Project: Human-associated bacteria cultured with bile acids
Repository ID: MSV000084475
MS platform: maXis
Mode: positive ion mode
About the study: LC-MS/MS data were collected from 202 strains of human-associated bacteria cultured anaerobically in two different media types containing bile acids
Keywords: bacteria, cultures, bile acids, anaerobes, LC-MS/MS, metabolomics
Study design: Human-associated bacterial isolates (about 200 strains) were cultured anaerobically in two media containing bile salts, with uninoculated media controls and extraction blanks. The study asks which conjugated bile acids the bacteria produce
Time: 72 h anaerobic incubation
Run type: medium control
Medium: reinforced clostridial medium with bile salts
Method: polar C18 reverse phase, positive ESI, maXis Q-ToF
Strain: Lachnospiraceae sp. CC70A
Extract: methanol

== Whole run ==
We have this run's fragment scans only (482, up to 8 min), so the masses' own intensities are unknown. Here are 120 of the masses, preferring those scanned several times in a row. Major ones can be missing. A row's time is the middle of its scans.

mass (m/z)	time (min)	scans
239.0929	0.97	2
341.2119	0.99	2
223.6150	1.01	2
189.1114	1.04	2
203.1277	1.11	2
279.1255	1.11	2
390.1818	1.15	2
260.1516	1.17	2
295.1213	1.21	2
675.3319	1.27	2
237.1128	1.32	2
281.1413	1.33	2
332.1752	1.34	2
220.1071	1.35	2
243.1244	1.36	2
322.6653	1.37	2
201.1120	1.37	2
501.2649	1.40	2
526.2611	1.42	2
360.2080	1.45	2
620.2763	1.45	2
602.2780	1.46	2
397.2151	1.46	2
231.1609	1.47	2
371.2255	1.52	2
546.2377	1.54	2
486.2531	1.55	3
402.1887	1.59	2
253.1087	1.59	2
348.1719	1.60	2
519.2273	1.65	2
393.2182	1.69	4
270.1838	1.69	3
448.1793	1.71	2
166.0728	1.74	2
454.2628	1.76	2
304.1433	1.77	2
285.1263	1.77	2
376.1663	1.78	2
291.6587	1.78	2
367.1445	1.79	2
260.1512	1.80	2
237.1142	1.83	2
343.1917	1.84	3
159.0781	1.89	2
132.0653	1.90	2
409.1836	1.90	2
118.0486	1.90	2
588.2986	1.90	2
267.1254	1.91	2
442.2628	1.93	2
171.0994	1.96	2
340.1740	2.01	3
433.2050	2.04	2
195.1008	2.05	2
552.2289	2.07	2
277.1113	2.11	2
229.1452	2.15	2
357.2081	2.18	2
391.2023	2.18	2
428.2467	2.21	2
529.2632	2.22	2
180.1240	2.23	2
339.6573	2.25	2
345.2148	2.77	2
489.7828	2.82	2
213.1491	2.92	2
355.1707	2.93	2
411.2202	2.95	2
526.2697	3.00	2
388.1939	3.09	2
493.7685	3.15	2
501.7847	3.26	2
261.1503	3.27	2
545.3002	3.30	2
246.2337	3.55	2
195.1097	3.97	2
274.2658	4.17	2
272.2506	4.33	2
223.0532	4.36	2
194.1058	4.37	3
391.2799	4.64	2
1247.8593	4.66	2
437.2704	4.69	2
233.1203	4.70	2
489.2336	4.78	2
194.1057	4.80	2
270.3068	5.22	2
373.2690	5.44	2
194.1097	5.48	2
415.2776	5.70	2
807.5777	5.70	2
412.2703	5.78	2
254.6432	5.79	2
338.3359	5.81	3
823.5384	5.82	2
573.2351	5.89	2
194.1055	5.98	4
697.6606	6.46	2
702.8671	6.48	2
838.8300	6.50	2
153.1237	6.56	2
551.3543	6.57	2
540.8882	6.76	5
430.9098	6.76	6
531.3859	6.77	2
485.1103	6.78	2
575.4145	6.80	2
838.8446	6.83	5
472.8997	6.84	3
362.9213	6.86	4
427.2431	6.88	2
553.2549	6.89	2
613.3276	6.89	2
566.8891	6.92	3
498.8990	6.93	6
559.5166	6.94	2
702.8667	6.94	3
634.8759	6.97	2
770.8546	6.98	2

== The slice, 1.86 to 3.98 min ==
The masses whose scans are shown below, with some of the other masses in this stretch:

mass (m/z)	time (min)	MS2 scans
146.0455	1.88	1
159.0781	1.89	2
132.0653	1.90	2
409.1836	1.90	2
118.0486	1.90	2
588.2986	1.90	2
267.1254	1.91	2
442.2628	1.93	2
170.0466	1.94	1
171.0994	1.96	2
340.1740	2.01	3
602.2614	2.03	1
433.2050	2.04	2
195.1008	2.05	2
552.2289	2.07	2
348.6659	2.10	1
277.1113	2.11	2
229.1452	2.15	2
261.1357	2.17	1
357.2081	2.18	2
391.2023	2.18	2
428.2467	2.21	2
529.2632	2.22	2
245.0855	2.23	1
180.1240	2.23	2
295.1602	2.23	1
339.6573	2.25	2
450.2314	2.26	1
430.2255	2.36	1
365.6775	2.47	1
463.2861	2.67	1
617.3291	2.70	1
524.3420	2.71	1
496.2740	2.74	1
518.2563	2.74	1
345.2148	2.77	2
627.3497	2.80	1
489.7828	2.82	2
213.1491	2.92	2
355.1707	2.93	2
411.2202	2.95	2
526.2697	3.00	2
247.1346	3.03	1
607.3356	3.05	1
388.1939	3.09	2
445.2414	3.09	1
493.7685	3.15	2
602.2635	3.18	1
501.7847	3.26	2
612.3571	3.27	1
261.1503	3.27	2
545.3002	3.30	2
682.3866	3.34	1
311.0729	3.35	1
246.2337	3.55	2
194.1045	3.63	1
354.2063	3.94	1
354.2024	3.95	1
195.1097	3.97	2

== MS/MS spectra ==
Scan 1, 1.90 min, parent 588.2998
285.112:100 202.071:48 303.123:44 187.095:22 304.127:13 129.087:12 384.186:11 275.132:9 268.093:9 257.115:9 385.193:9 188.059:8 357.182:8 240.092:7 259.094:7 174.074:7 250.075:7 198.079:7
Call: Tentative composition C24H42N7O10+. A better scan would help confirm this.
Peak formulas, by exact mass: 285.112 C17H17O4+; 385.193 C13H29N4O9+

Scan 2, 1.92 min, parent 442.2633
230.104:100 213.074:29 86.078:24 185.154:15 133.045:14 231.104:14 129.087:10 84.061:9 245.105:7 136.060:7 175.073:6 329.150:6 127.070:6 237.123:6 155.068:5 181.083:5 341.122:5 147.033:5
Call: Tentative composition C20H36N5O6+. A better scan would help confirm this.
Peak formulas, by exact mass: 136.060 C4H10NO4+; 185.154 C11H21O2+; 213.074 C8H11N3O4+•; 230.104 C11H12N5O+; 237.123 C12H17N2O3+

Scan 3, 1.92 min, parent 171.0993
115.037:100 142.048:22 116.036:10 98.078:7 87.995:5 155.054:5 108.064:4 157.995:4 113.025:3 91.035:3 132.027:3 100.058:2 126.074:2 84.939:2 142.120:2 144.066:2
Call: Likely formula C7H16O3 ([M+Na]+, ion C7H16NaO3+).
Ranked candidates for C7H16O3 [M+Na]+: 3-[(2-methylpropan-2-yl)oxy]propane-1,2-diol, CC(C)(C)OCC(O)CO 29%; 2-[(2-methylpropan-2-yl)oxy]propane-1,3-diol, CC(C)(C)OC(CO)CO 6%; not listed 65%
Peak formulas, by exact mass: 115.037 C3H8NaO3+ (loss of C4H8)

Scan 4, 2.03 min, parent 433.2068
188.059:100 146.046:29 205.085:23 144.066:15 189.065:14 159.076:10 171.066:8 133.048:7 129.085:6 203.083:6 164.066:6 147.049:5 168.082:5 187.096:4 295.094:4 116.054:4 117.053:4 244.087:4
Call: Likely formula C21H28N4O6 ([M+H]+, ion C21H29N4O6+). A better scan would help confirm this.
Ranked candidates for C21H28N4O6 [M+H]+: CCC(C)C(NC(=O)C(N)CC(=O)O)C(=O)NC(Cc1c[nH]c2ccccc12)C(=O)O 4%; CC(C)C(N)C(=O)NC(CCC(=O)O)C(=O)NC(Cc1c[nH]c2ccccc12)C(=O)O 4%; CC(C)(C)OC(=O)NC(CCC(N)=O)C(=O)NC(Cc1c[nH]c2ccccc12)C(=O)O 3%; not listed 89%
Peak formulas, by exact mass: 144.066 C6H10NO3+; 159.076 C6H11N2O3+; 164.066 C4H10N3O4+; 171.066 C9H7N4+; 187.096 C9H15O4+; 188.059 C10H8N2O2+•; 205.085 C10H11N3O2+•

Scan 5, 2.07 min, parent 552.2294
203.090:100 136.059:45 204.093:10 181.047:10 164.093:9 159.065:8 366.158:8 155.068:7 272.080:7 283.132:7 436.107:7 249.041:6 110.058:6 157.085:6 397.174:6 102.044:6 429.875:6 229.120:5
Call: Likely formula C24H33N5O10 ([M+H]+, ion C24H34N5O10+). Class: Polypeptides. A better scan would help confirm this.
Ranked candidates for C24H33N5O10 [M+H]+: CC(NC(=O)C(N)CC(=O)O)C(=O)NC(Cc1ccc(O)cc1)C(=O)N1CCCC1C(=O)NC(CO)C(=O)O 49%; not listed 51%
Peak formulas, by exact mass: 157.085 C8H13O3+; 159.065 C7H11O4+; 203.090 C9H15O5+; 283.132 C18H19O3+

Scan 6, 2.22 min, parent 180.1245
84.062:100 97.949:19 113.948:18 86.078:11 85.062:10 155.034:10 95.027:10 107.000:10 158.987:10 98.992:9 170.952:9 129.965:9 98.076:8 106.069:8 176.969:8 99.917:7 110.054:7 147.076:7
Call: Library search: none. Formula: undetermined.

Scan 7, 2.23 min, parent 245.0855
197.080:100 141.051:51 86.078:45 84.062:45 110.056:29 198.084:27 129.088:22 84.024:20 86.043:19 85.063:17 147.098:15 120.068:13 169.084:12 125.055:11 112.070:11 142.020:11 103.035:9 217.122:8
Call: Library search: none. Formula: undetermined.

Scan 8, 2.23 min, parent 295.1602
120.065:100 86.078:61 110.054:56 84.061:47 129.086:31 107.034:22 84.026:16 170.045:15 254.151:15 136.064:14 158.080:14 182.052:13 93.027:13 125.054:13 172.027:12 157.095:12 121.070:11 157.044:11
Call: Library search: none. Formula: undetermined. Fragments with one fitting formula: 120.065 C4H10NO3+.

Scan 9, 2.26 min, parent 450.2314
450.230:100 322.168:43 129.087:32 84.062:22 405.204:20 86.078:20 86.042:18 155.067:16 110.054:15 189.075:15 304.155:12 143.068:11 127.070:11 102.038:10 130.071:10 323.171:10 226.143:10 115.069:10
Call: Tentative composition C19H33N5NaO6+. Another ion of the same compound would help confirm this.

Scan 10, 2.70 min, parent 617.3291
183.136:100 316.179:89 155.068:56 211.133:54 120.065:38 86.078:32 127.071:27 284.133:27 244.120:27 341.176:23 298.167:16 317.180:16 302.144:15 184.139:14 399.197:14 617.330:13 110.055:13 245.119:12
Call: Likely formula C30H44N6O8 ([M+H]+, ion C30H45N6O8+). A better scan would help confirm this.
Ranked candidates for C30H44N6O8 [M+H]+: CCC(C)C(NC(=O)C1CCCN1C(=O)C(Cc1ccccc1)NC(=O)C1CCCN1C(=O)CN)C(=O)NC(CO)C(=O)O (in silico) 6%; CC(C)CC(NC(=O)C1CCCN1C(=O)C(Cc1ccccc1)NC(=O)C1CCCN1C(=O)CN)C(=O)NC(CO)C(=O)O (in silico) 4%; not listed 90%
Peak formulas, by exact mass: 120.065 C4H10NO3+; 211.133 C12H19O3+; 244.120 C12H14N5O+; 298.167 C16H20N5O+; 316.179 C21H22N3+; 617.330 precursor

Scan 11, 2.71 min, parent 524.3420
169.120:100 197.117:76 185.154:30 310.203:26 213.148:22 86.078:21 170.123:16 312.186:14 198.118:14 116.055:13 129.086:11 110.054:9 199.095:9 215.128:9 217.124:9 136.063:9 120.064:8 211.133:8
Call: Likely formula C26H45N5O6 ([M+H]+, ion C26H46N5O6+). A better scan would help confirm this.
Ranked candidates for C26H45N5O6 [M+H]+: CC(C)CC(NC(=O)C(N)C(C)C)C(=O)N1CCCC1C(=O)NC(C(=O)N1CCCC1C(=O)O)C(C)C 32%; CCC(C)C(NC(=O)C(N)C(C)C)C(=O)N1CCCC1C(=O)NC(C(=O)N1CCCC1C(=O)O)C(C)C (in silico) 3%; not listed 65%
Peak formulas, by exact mass: 185.154 C11H21O2+; 197.117 C11H17O3+; 211.133 C12H19O3+; 213.148 C12H21O3+; 312.186 C10H26N5O6+

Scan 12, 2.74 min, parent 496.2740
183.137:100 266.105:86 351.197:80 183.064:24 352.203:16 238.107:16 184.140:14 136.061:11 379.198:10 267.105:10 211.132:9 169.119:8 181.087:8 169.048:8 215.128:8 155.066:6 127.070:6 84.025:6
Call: Tentative composition C23H38N5O7+. A better scan would help confirm this.
Peak formulas, by exact mass: 155.066 C3H11N2O5+; 183.064 C7H9N3O3+•; 183.137 C11H19O2+; 266.105 C16H14N2O2+•; 379.198 C18H27N4O5+ (loss of C5H11NO2)

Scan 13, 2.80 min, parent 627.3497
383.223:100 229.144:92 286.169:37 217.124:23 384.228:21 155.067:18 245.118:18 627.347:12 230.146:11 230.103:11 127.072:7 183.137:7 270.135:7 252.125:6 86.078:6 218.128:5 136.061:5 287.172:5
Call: Tentatively Isoleucine, L-prolyl-phenylalanyl-prolylglycyl-prolyl-, CCC(C)C(NC(=O)C1CCCN1C(=O)CNC(=O)C1CCCN1C(=O)C(Cc1ccccc1)NC(=O)C1CCCN1)C(=O)O or a related isomer (C32H46N6O7, [M+H]+). Class: Polypeptides. A better scan would help confirm this.
Peak formulas, by exact mass: 136.061 C5H6N5+; 245.118 C15H17O3+; 286.169 C17H22N2O2+•; 627.347 precursor

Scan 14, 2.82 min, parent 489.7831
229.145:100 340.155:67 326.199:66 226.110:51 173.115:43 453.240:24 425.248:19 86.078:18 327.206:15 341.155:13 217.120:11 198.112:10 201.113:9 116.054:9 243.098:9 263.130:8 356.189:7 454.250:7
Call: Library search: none. Formula: undetermined.

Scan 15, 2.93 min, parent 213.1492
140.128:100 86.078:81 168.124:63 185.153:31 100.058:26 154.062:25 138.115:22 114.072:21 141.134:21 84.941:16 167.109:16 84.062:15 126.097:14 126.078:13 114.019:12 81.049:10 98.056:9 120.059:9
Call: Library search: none. Formula: undetermined.

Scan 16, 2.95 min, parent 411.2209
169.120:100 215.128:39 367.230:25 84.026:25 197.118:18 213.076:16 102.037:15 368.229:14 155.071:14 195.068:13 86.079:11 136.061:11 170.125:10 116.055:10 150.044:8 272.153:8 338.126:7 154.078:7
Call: Likely formula C23H27FN4O2 ([M+H]+, ion C23H28FN4O2+). A better scan would help confirm this.
Ranked candidates for C23H27FN4O2 [M+H]+: Famitinib, CCN(CC)CCN1CCc2[nH]c(C=C3C(=O)Nc4ccc(F)cc43)c(C)c2C1=O 37%; not listed 63%
Peak formulas, by exact mass: 215.128 C12H15N4+ (loss of C11H13FO2); 367.230 C22H28FN4+ (loss of CO2)

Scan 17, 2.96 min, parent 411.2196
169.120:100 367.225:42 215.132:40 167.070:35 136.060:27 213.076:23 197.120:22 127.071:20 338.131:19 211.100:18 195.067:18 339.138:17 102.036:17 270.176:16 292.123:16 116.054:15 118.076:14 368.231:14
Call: Tentative composition C23H28FN4O2+.

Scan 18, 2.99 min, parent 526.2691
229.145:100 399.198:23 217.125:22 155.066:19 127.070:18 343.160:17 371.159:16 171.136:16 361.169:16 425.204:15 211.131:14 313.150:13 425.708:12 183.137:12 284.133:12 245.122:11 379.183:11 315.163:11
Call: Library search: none. Formula: undetermined.

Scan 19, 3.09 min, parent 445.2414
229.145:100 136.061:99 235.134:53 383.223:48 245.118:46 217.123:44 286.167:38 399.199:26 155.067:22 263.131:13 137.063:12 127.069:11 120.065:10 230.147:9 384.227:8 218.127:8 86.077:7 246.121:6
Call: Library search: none. Formula: undetermined. Mass differences fit C2H6O to 399.199. Fragments with one fitting formula: 120.065 C4H10NO3+.

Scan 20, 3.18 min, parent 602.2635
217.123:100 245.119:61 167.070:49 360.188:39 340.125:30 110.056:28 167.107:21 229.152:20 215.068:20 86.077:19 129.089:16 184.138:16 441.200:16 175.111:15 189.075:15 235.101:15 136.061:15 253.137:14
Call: Likely formula C29H39N5O7S ([M+H]+, ion C29H40N5O7S+). A better scan would help confirm this.
Ranked candidates for C29H39N5O7S [M+H]+: CSCCC(NC(=O)C1CCC(=O)N1)C(=O)N1CCCC1C(=O)NC(Cc1ccccc1)C(=O)N1CCCC1C(=O)O (in silico) 20%; not listed 80%
Peak formulas, by exact mass: 167.070 C9H11O3+; 167.107 C10H15O2+; 175.111 C12H15O+; 189.075 C8H13O5+; 217.123 C14H17O2+; 235.101 C11H15N4S+; 253.137 C13H21N2OS+; 340.125 C13H18N5O6+; 360.188 C14H26N5O6+

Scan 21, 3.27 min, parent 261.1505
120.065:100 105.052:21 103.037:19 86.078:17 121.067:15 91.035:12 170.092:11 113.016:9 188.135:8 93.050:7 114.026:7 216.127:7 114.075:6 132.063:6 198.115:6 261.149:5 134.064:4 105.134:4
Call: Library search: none. Formula: undetermined. Fragments with one fitting formula: 120.065 C4H10NO3+.

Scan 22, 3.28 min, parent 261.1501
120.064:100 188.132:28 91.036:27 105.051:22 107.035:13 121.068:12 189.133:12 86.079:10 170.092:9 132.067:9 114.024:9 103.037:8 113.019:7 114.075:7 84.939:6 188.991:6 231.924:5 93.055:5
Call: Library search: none. Formula: undetermined. Fragments with one fitting formula: 93.055 C3H9O3+.

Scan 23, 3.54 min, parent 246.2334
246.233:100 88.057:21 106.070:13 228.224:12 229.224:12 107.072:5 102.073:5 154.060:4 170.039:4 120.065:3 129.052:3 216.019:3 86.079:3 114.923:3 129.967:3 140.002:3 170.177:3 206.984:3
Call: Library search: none. Formula: undetermined. Mass differences fit H2O to 228.224.

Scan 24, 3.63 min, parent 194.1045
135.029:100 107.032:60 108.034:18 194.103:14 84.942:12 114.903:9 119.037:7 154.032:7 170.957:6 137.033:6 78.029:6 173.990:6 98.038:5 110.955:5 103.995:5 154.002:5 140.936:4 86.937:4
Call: Tentative composition C8H12N5O+. A better scan would help confirm this.

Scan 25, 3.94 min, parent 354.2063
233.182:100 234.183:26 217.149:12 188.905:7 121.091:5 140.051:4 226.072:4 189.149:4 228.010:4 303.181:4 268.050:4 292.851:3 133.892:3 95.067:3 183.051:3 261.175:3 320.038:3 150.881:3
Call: Tentative composition C22H28NO3+. A better scan would help confirm this. Much of the strong signal is not assigned to this ion.

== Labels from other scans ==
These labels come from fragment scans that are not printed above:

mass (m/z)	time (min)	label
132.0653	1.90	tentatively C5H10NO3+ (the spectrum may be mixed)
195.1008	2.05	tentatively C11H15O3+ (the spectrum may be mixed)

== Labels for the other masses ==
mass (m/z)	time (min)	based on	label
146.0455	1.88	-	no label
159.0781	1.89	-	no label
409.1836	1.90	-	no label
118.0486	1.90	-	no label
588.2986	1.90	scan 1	tentatively C24H42N7O10+
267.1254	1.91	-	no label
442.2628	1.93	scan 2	tentatively C20H36N5O6+
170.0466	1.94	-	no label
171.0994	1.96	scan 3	probably C7H16O3 [M+Na]+
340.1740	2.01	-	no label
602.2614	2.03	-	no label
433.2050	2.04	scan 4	probably C21H28N4O6 [M+H]+
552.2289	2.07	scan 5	probably C24H33N5O10 [M+H]+
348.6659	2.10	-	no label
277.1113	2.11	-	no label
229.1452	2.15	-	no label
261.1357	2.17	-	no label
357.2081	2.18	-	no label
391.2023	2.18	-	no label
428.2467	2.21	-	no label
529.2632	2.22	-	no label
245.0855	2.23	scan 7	no label
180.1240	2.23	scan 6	no label
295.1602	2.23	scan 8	no label
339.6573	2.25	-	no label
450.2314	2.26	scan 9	tentatively C19H33N5NaO6+
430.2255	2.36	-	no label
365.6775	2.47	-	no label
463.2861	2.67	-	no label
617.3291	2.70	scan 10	probably C30H44N6O8 [M+H]+
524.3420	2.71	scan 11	probably C26H45N5O6 [M+H]+
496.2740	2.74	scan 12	tentatively C23H38N5O7+
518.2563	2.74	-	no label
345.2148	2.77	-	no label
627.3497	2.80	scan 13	tentatively Isoleucine, L-prolyl-phenylalanyl-prolylglycyl-prolyl- or an isomer, C32H46N6O7 [M+H]+
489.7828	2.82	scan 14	no label
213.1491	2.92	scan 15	no label
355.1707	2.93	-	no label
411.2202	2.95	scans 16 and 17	probably C23H27FN4O2 [M+H]+
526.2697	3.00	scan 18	no label
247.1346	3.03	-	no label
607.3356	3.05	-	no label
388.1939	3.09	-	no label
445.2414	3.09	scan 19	no label
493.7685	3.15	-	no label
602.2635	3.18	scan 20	probably C29H39N5O7S [M+H]+
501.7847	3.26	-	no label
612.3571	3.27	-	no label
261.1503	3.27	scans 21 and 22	no label
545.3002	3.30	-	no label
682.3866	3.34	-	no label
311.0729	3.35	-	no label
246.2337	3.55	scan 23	no label
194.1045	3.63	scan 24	tentatively C8H12N5O+
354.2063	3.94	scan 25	tentatively C22H28NO3+ (the spectrum may be mixed)
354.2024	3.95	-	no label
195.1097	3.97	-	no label